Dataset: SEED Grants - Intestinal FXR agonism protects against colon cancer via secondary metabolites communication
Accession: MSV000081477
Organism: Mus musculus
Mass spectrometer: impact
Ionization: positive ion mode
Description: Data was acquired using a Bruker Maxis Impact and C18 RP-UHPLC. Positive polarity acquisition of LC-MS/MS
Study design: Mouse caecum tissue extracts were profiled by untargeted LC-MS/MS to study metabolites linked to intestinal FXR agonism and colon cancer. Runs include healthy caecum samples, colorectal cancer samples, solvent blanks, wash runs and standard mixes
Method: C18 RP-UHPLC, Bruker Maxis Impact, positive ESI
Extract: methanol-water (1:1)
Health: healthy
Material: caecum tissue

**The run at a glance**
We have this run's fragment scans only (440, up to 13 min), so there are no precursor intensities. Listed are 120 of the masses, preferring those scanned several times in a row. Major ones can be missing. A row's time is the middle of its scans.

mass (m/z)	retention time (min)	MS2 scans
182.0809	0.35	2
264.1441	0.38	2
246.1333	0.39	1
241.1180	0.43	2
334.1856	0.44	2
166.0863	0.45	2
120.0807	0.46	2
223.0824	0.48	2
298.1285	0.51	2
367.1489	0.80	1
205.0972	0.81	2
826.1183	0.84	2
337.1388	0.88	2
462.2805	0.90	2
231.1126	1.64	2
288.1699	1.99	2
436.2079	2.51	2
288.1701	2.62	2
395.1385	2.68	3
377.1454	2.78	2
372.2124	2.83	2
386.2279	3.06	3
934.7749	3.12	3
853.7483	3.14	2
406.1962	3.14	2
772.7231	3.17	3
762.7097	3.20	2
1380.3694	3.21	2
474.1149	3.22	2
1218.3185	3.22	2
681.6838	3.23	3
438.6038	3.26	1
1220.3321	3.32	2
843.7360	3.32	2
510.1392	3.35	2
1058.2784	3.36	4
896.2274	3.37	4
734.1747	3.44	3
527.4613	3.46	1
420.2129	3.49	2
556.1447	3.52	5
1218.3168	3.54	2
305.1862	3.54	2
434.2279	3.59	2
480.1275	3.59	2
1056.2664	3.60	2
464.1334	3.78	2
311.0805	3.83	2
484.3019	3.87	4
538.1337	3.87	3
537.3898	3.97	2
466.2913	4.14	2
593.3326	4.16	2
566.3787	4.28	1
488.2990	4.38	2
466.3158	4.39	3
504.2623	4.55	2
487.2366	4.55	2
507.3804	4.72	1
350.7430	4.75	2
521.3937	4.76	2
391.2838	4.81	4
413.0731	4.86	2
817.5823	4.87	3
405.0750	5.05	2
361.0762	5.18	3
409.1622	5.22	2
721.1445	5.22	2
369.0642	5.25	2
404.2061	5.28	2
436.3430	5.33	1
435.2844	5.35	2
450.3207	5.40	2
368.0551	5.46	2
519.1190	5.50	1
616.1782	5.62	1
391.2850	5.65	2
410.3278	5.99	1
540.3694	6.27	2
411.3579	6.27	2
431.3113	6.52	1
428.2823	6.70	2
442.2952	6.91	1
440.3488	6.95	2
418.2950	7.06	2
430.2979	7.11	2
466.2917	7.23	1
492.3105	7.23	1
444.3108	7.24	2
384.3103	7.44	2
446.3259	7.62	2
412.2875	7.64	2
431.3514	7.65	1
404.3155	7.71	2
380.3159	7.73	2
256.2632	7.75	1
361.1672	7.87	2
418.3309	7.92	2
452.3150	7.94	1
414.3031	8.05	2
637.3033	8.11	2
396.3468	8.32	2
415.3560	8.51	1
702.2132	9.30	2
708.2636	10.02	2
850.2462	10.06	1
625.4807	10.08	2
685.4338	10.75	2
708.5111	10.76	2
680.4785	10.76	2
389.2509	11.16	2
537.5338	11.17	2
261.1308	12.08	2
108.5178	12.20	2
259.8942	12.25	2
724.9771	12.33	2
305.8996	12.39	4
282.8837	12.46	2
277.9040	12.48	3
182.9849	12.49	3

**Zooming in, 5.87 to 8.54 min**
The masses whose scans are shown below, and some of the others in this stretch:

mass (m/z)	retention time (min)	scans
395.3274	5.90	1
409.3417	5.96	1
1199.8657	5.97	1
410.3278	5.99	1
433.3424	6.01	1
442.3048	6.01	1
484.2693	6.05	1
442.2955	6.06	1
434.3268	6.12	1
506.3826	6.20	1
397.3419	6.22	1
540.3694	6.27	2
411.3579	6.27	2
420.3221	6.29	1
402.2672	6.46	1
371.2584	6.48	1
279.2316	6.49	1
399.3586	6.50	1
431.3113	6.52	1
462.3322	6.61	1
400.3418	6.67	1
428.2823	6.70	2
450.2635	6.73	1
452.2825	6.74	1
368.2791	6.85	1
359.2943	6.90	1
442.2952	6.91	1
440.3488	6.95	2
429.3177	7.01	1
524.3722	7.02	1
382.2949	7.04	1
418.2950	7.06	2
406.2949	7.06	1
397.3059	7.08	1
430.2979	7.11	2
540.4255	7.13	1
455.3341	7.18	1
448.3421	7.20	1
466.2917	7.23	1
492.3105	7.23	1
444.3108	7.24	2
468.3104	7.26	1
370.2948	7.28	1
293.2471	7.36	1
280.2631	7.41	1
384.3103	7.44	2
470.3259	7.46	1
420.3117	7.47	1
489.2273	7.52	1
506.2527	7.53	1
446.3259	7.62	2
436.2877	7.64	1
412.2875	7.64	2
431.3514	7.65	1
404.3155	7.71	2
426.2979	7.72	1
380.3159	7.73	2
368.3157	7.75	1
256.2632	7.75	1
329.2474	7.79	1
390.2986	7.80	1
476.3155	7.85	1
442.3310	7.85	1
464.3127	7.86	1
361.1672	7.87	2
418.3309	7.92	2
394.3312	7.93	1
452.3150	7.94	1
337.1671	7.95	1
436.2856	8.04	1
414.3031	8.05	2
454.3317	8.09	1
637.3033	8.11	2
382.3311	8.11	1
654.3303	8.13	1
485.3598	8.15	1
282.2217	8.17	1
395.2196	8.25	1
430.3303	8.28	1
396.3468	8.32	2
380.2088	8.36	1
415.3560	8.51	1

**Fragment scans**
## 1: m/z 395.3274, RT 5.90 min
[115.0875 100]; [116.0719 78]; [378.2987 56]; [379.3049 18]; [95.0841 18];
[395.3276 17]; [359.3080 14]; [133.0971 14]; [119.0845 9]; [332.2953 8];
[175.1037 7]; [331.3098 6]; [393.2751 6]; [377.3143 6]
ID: Ion formula probably C23H43N2O3+. This scan alone may not settle the call.

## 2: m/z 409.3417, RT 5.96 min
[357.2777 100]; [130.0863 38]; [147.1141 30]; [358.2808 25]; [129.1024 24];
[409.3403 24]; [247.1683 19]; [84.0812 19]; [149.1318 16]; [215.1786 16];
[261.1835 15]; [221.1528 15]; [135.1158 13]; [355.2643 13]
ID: Ion formula probably C24H45N2O3+.

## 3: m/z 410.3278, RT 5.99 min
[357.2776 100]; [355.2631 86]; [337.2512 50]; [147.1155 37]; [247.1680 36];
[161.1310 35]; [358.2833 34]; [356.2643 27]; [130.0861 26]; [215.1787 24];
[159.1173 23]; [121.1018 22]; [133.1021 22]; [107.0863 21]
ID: Composition C24H44NO4+; not identified further.

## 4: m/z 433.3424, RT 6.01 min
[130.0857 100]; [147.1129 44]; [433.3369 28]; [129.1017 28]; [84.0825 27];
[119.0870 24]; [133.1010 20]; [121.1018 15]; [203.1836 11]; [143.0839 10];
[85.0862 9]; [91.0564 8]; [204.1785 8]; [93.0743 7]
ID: Tentatively the lipid FA 20:4 amide of lysine (C26H44N2O3, [M+H]+). This scan alone may not settle the call. Estimated probability 0.55.

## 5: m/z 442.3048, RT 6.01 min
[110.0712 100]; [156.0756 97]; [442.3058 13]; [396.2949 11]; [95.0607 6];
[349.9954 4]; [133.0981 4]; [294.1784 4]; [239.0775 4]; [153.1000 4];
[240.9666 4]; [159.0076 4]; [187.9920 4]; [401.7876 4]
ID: Ion C26H40N3O3+, likely [M+H]+ of C26H39N3O3; structure open. This scan alone may not settle the call. Estimated probability 0.73.

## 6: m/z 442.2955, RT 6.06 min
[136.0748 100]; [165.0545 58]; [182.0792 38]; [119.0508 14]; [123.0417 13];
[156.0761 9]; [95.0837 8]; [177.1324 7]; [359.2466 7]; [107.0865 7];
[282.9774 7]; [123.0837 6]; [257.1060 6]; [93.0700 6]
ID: Probably FA 18:3 amide of tyrosine, C27H39NO4, as [M+H]+. Estimated probability 0.76.

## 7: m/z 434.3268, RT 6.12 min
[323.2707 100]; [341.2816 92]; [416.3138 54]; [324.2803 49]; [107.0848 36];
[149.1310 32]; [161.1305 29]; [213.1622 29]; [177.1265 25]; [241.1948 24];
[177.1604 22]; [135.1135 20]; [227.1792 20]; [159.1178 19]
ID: Composition C26H44NO4+; not identified further. This scan alone may not settle the call.

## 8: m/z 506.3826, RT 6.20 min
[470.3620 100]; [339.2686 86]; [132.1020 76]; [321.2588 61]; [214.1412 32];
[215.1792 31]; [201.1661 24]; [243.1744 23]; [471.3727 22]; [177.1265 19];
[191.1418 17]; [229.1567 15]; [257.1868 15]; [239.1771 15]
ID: Neutral losses: 2 H2O to 470.3620. Ion formula probably C30H52NO5+. Another ion of the same compound would help confirm this.

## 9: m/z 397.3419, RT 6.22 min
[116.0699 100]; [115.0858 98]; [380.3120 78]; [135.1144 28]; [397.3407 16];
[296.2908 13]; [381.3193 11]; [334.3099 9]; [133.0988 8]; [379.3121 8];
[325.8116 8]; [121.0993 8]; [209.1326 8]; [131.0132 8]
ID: Probably FA 18:1 amide of ornithine, C23H44N2O3, as [M+H]+. Estimated probability 0.76.

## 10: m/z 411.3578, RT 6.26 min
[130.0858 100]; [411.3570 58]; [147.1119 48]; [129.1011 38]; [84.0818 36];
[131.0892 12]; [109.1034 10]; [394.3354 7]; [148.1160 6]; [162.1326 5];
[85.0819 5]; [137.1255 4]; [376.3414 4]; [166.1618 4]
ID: Ion C24H47N2O3+, likely [M+H]+ of C24H46N2O3; structure open. Estimated probability 0.72. Class: Carboxylic acids and derivatives. This scan alone may not settle the call.

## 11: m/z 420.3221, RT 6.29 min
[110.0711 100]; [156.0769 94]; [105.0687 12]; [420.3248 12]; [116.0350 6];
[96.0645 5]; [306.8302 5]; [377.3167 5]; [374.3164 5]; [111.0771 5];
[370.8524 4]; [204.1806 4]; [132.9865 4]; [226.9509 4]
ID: Ion C24H42N3O3+, likely [M+H]+ of C24H41N3O3; structure open. Estimated probability 0.89. Class: Carboxylic acids and derivatives. This scan alone may not settle the call.

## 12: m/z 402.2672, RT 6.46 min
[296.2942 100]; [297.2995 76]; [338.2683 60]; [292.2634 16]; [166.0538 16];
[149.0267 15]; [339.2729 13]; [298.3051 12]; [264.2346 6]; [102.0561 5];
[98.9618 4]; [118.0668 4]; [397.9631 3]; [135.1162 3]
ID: Ion C21H40NO4S+, likely [M+H]+ of C21H39NO4S; structure open. Estimated probability 0.73. Class: Carboxylic acids and derivatives.

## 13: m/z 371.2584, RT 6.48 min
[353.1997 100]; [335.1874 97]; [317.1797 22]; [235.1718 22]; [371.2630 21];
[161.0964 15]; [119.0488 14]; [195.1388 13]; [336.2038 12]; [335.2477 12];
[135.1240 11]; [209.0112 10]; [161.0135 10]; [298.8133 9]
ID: Composition C24H35O3+; not identified further. This scan alone may not settle the call. Some main peaks are unassigned, so the spectrum may be mixed.

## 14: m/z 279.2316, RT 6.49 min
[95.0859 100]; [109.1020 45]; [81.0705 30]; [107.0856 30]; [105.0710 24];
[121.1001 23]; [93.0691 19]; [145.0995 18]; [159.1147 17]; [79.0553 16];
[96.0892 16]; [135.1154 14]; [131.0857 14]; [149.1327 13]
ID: Composition C18H31O2+; not identified further. This scan alone may not settle the call. Estimated probability 0.98.

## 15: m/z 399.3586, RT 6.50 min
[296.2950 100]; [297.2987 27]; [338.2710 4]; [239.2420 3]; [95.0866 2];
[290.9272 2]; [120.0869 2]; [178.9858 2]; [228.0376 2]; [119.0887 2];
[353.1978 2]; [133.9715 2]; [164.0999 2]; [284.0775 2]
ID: [M+H]+ of C23H46N2O3; probably pendecamaine, CCCCCCCCCCCCCCCC(=O)NCCC[N+](C)(C)CC(=O)[O-] or a near isomer. This scan alone may not settle the call. Estimated probability 0.76.

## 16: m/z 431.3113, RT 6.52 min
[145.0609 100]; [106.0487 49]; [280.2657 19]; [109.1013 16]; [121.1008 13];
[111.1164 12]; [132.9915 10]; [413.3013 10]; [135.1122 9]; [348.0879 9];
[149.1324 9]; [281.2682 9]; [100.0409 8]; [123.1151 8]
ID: Ion formula probably C22H43N2O6+. Estimated probability 0.81.

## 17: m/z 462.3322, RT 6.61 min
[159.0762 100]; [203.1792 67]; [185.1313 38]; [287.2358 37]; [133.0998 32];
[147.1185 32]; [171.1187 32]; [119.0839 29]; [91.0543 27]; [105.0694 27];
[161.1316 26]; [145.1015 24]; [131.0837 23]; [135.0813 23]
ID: Ion C26H44N3O4+, likely [M+H]+ of C26H43N3O4; structure open. This scan alone may not settle the call. Estimated probability 0.71.

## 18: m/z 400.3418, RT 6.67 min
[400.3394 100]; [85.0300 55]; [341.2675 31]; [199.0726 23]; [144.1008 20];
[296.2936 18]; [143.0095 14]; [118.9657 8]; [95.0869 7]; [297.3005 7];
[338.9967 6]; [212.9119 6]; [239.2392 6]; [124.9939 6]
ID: Neutral losses: C3H9N to 341.2675. Composition C23H46NO4+; not identified further.

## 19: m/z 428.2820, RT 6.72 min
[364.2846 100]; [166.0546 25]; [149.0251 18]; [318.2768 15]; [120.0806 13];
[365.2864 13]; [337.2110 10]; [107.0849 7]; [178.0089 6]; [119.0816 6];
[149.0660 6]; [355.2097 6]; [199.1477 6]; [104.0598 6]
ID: Ion formula probably C23H42NO4S+. Estimated probability 0.55.

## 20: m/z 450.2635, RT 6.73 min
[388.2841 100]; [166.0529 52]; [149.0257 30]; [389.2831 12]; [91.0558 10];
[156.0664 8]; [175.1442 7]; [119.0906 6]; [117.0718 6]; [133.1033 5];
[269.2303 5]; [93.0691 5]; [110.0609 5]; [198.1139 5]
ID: Ion formula probably C23H41NNaO4S+. Another ion of the same compound would help confirm this.

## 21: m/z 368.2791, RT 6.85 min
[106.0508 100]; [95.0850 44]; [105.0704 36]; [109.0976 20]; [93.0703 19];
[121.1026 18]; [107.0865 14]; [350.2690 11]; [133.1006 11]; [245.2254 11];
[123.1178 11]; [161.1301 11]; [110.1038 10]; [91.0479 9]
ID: Neutral losses: H2O to 350.2690. Composition C21H38NO4+; not identified further.

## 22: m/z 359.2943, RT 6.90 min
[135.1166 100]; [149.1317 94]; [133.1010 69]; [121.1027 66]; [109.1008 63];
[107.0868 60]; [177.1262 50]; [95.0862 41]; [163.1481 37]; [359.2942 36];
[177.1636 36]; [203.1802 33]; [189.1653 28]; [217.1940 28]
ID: Tentatively Lithocholic acid, CC(CCC(=O)O)C1CCC2C3CCC4CC(O)CCC4(C)C3CCC12C (C24H40O3, [M+H-H2O]+). Estimated probability 0.58. Class: Steroids and steroid derivatives.
Candidates for C24H40O3 [M+H-H2O]+, with the chance of each:
- Lithocholic acid, CC(CCC(=O)O)C1CCC2C3CCC4CC(O)CCC4(C)C3CCC12C 58%
- CC(CCC(=O)O)C1CCC2C3CCC4CCCC(O)C4(C)C3CCC12C 4%
- 7alpha-Hydroxy-5beta-cholan-24-oic Acid, CC(CCC(=O)O)C1CCC2C3C(O)CC4CCCCC4(C)C3CCC12C 3%
- none of these 35%

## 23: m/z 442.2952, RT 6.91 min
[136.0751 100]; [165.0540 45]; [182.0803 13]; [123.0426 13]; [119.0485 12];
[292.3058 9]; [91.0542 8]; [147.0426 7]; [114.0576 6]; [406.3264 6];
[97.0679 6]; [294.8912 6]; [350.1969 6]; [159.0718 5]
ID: Probably FA 18:3 amide of tyrosine, C27H39NO4, as [M+H]+. Estimated probability 0.76.

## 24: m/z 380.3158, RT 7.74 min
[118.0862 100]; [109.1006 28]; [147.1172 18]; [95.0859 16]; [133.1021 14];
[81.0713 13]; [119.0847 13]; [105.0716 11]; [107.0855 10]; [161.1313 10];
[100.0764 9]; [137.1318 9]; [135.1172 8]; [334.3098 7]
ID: Tentatively the lipid FA 18:2 amide of norvaline (C23H41NO3, [M+H]+). Estimated probability 0.54.

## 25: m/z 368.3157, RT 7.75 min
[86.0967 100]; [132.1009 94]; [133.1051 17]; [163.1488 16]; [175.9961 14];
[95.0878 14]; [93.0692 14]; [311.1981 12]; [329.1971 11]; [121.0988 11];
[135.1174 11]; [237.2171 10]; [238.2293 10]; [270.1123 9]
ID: Ion C22H42NO3+, likely [M+H]+ of C22H41NO3; structure open. Estimated probability 0.80. Class: Carboxylic acids and derivatives.

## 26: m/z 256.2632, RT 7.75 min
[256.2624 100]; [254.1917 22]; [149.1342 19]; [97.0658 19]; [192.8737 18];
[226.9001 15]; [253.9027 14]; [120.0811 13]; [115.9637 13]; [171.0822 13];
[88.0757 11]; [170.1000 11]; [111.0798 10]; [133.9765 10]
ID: Ion formula probably C16H34NO+.

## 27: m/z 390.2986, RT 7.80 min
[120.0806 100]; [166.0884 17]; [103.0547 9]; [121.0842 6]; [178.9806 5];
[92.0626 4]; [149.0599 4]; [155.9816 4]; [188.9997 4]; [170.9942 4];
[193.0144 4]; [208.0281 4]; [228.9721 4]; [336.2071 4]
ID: Comes out with scan 25, and the two masses fit one molecule, C22H41NO3, as [M+H]+ there and [M+Na]+ here. Going by this scan only: [M+H]+ of C24H39NO3; probably Phe-C15:0, CCCCCCCCCCCCCCC(=O)NC(Cc1ccccc1)C(=O)O or a near isomer. Estimated probability 0.76. Class: Carboxylic acids and derivatives.
Candidates for C24H39NO3 [M+H]+, with the chance of each:
- Phe-C15:0, CCCCCCCCCCCCCCC(=O)NC(Cc1ccccc1)C(=O)O 24%
- none of these 76%

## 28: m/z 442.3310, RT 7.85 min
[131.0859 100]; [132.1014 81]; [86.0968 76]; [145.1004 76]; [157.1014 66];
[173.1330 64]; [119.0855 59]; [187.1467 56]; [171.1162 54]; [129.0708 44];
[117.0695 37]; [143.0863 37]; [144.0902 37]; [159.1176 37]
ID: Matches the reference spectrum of FA 22:6 amide of leucine: C28H43NO3, ion [M+H]+. Double-bond position and branching are not determined. (N-acyl amide)

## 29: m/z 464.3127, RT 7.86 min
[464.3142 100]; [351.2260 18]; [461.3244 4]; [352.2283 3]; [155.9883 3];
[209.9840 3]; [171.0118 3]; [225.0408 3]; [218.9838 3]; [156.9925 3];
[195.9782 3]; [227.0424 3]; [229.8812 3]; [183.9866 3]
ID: Appears at about the same time as scan 28, and the two masses fit one molecule, C28H43NO3, as [M+H]+ there and [M+Na]+ here. So this ion is probably C28H43NNaO3+.

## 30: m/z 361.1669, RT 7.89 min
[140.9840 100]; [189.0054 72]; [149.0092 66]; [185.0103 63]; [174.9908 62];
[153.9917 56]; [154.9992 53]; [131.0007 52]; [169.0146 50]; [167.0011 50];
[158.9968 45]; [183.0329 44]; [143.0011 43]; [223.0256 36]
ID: Reads as metal adduct ion. Estimated probability 0.82.

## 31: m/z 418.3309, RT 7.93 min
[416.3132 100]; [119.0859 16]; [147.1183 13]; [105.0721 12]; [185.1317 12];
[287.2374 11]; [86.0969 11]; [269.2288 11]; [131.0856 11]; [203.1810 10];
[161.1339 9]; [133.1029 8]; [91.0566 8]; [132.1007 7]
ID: Composition C26H44NO3+; not identified further. This scan alone may not settle the call.

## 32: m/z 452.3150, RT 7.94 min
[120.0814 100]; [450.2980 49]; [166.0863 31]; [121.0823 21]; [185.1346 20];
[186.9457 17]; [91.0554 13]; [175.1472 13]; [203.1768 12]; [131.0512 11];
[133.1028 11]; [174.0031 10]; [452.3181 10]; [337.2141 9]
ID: Tentatively the lipid FA 20:4 amide of phenylalanine (C29H41NO3, [M+H]+).

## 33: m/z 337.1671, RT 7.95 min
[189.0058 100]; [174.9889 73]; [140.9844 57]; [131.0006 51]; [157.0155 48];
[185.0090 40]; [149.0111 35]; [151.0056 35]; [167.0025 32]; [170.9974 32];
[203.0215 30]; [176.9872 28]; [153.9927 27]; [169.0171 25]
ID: Reads as metal adduct ion. Estimated probability 0.71.

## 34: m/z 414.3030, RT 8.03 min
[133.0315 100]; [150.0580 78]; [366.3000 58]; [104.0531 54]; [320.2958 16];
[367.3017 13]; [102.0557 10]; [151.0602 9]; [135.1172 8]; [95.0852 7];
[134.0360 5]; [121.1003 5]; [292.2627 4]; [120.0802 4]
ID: [M+H]+ of FA 18:1 amide of methionine, C23H43NO3S; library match, given at the level the spectrum supports. Belongs to N-acyl amide.

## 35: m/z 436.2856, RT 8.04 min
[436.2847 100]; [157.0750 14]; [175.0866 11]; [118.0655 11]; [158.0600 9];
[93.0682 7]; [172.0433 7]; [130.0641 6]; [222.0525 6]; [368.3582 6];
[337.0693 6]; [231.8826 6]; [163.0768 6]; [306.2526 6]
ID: Elutes with scan 34, and the two masses fit one molecule, C23H43NO3S, as [M+H]+ there and [M+Na]+ here. The ion is then C23H43NNaO3S+.

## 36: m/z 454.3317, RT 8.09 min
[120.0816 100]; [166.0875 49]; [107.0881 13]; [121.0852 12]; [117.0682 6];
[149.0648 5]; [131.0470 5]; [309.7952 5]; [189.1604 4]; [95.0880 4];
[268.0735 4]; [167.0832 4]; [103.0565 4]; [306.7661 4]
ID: Ion C29H44NO3+, likely [M+H]+ of C29H43NO3; structure open. This scan alone may not settle the call. Estimated probability 0.89.

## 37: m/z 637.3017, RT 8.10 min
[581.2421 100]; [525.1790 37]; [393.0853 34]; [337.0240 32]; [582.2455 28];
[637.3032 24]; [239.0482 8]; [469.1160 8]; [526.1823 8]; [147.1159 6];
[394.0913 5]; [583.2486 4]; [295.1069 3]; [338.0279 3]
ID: Ion formula probably C33H51O8P2+. Estimated probability 0.58.
Candidates for C33H50O8P2 [M+H]+, with the chance of each:
- CC(C)(C)c1ccc(OP2(=O)OCC3(CO2)COP(=O)(Oc2ccc(C(C)(C)C)cc2C(C)(C)C)OC3)c(C(C)(C)C)c1 47%
- none of these 53%

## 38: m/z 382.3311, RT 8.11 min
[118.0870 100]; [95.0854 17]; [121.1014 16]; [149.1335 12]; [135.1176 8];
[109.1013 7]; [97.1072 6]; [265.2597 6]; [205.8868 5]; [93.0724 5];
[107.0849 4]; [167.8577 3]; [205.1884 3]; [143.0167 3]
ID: Ion C23H44NO3+, likely [M+H]+ of C23H43NO3; structure open. This scan alone may not settle the call. Estimated probability 0.80.

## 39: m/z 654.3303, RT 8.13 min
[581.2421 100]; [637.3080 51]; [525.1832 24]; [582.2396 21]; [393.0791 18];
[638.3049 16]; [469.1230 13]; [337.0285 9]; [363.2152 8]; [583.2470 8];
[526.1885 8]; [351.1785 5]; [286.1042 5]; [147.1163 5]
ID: Ion formula probably C33H54NO8P2+. The call may need more than this one scan.

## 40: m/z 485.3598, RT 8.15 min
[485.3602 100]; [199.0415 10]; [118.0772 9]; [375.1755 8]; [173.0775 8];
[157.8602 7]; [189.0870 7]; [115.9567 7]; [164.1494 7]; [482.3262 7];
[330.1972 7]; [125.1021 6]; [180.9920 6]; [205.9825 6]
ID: Ion formula probably C31H49O4+. This scan alone may not settle the call.

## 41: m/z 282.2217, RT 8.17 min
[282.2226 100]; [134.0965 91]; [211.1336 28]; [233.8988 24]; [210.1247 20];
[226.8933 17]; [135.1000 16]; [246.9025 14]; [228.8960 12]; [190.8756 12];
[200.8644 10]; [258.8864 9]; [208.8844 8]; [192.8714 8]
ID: Ion formula probably C20H28N+.

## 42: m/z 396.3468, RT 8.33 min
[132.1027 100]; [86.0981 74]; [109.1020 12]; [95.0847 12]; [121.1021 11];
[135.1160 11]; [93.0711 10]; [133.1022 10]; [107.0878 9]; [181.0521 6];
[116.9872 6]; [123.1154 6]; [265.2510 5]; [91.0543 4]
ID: Probably FA 18:1 amide of leucine, C24H45NO3, as [M+H]+. This scan alone may not settle the call. Estimated probability 0.71.

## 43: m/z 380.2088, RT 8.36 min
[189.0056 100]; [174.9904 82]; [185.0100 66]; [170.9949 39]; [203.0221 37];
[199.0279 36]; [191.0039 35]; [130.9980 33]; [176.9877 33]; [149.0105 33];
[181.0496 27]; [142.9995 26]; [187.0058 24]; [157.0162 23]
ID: Reads as metal adduct ion. Estimated probability 0.60.

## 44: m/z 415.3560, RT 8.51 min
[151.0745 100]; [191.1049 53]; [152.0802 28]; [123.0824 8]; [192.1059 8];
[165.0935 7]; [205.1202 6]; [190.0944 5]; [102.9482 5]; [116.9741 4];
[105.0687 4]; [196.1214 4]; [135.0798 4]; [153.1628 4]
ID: Ion formula probably C28H47O2+. This scan alone may not settle the call. Estimated probability 0.78.
Candidates for C28H46O2 [M+H]+, with the chance of each:
- CC(C)=CCCC(C)CCCC(C)CCCC1(C)CCc2cc(O)c(C)c(C)c2O1 11%
- CC(=CCCC1(C)CCc2cc(O)c(C)c(C)c2O1)CCCC(C)CCCC(C)C 7%
- CC(=CCCC(C)CCCC1(C)CCc2cc(O)c(C)c(C)c2O1)CCCC(C)C 6%
- CC(C)=CCCC(C)CCCC(C)CCCC1(C)CCc2c(C)c(O)cc(C)c2O1 6%
- CC(=CCCC(C)CCCC1(C)CCc2c(C)c(O)cc(C)c2O1)CCCC(C)C 5%
- none of these 65%

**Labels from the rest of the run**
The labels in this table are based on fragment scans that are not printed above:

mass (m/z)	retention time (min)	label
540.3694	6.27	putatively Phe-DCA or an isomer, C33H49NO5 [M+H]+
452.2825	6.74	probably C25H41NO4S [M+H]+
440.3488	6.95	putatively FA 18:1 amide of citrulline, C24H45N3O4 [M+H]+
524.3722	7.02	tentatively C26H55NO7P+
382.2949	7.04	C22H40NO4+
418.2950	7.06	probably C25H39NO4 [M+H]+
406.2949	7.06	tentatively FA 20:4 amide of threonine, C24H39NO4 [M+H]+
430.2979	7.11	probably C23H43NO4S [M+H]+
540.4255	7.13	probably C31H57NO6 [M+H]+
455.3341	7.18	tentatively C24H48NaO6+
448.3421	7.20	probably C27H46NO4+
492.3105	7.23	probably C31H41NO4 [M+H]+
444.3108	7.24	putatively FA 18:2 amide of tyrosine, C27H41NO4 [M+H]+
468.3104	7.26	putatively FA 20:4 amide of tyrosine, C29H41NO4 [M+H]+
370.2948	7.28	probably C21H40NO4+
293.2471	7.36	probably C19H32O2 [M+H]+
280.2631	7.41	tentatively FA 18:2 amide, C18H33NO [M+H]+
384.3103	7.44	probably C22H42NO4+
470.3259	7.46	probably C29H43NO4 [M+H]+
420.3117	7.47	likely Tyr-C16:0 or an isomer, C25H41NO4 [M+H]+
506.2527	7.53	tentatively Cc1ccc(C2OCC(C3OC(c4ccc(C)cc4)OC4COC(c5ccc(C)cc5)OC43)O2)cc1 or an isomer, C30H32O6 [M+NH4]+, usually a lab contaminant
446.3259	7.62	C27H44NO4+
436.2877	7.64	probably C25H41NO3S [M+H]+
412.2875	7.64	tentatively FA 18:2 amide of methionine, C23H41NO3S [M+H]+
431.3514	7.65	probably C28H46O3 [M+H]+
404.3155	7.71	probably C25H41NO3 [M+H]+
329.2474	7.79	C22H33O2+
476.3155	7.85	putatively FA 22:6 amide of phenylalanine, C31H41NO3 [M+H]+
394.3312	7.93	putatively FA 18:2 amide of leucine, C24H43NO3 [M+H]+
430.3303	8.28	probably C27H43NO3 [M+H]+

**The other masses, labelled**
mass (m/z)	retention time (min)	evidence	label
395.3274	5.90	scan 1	tentatively C23H43N2O3+
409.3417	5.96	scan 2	tentatively C24H45N2O3+
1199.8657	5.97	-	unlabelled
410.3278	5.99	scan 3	probably C24H44NO4+
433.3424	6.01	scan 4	tentatively FA 20:4 amide of lysine, C26H44N2O3 [M+H]+
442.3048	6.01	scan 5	probably C26H39N3O3 [M+H]+
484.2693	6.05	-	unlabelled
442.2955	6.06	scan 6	likely FA 18:3 amide of tyrosine, C27H39NO4 [M+H]+
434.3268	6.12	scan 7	probably C26H44NO4+
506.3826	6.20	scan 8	tentatively C30H52NO5+
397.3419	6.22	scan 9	likely FA 18:1 amide of ornithine, C23H44N2O3 [M+H]+
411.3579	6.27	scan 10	probably C24H46N2O3 [M+H]+
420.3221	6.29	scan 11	probably C24H41N3O3 [M+H]+
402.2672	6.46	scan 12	probably C21H39NO4S [M+H]+
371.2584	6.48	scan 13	probably C24H35O3+ (the spectrum may be mixed)
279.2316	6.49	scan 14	probably C18H31O2+
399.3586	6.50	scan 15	likely pendecamaine or an isomer, C23H46N2O3 [M+H]+, usually a lab contaminant
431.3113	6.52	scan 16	tentatively C22H43N2O6+
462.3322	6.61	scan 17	probably C26H43N3O4 [M+H]+
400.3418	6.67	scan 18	probably C23H46NO4+
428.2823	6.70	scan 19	tentatively C23H42NO4S+
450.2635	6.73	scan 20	tentatively C23H41NNaO4S+
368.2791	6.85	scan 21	probably C21H38NO4+
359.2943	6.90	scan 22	tentatively Lithocholic acid, C24H40O3 [M+H-H2O]+
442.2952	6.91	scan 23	likely FA 18:3 amide of tyrosine, C27H39NO4 [M+H]+
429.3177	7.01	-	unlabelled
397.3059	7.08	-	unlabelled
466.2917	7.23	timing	probably [M+Na]+ of the molecule that gives 444.3108 (putatively FA 18:2 amide of tyrosine)
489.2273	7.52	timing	probably [M+H]+ of the molecule that gives 506.2527 (C30H32O6), usually a lab contaminant
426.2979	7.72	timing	probably [M+Na]+ of the molecule that gives 404.3155 (C25H41NO3)
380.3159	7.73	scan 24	tentatively FA 18:2 amide of norvaline, C23H41NO3 [M+H]+
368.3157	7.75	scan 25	probably C22H41NO3 [M+H]+
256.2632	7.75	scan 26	tentatively C16H34NO+
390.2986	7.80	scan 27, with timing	likely Phe-C15:0 or an isomer, C24H39NO3 [M+H]+, though it may just be [M+Na]+ of the molecule that gives 368.3157 (C22H41NO3)
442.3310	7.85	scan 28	putatively FA 22:6 amide of leucine, C28H43NO3 [M+H]+
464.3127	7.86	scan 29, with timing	probably [M+Na]+ of the molecule that gives 442.3310 (putatively FA 22:6 amide of leucine)
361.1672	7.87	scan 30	probably a metal adduct ion
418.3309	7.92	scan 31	probably C26H44NO3+
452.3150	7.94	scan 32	tentatively FA 20:4 amide of phenylalanine, C29H41NO3 [M+H]+
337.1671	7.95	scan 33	probably a metal adduct ion
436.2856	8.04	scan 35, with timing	probably [M+Na]+ of the molecule that gives 414.3031 (putatively FA 18:1 amide of methionine)
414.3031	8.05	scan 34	putatively FA 18:1 amide of methionine, C23H43NO3S [M+H]+
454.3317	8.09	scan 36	probably C29H43NO3 [M+H]+
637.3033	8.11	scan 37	tentatively C33H51O8P2+
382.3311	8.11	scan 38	probably C23H43NO3 [M+H]+
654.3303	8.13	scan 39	tentatively C33H54NO8P2+
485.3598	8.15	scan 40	tentatively C31H49O4+
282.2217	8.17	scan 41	tentatively C20H28N+
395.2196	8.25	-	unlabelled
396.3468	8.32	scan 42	likely FA 18:1 amide of leucine, C24H45NO3 [M+H]+
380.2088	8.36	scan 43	probably a metal adduct ion
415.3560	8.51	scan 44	tentatively C28H47O2+

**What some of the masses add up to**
- At 7.24 min, 2 masses probably come from one molecule, putatively FA 18:2 amide of tyrosine (C27H41NO4): 444.3108 [M+H]+ and 466.2917 [M+Na]+.
- At 7.53 min, 2 masses probably come from one molecule, tentatively Cc1ccc(C2OCC(C3OC(c4ccc(C)cc4)OC4COC(c5ccc(C)cc5)OC43)O2)cc1 or an isomer (C30H32O6), usually a lab contaminant: 506.2527 [M+NH4]+ and 489.2273 [M+H]+.
- At 7.71 min, 2 masses probably come from one molecule, C25H41NO3: 404.3155 [M+H]+ and 426.2979 [M+Na]+.
- At 7.85 min, 2 masses probably come from one molecule, putatively FA 22:6 amide of leucine (C28H43NO3): 442.3310 [M+H]+ and 464.3127 [M+Na]+.
- At 8.05 min, 2 masses probably come from one molecule, putatively FA 18:1 amide of methionine (C23H43NO3S): 414.3031 [M+H]+ and 436.2856 [M+Na]+.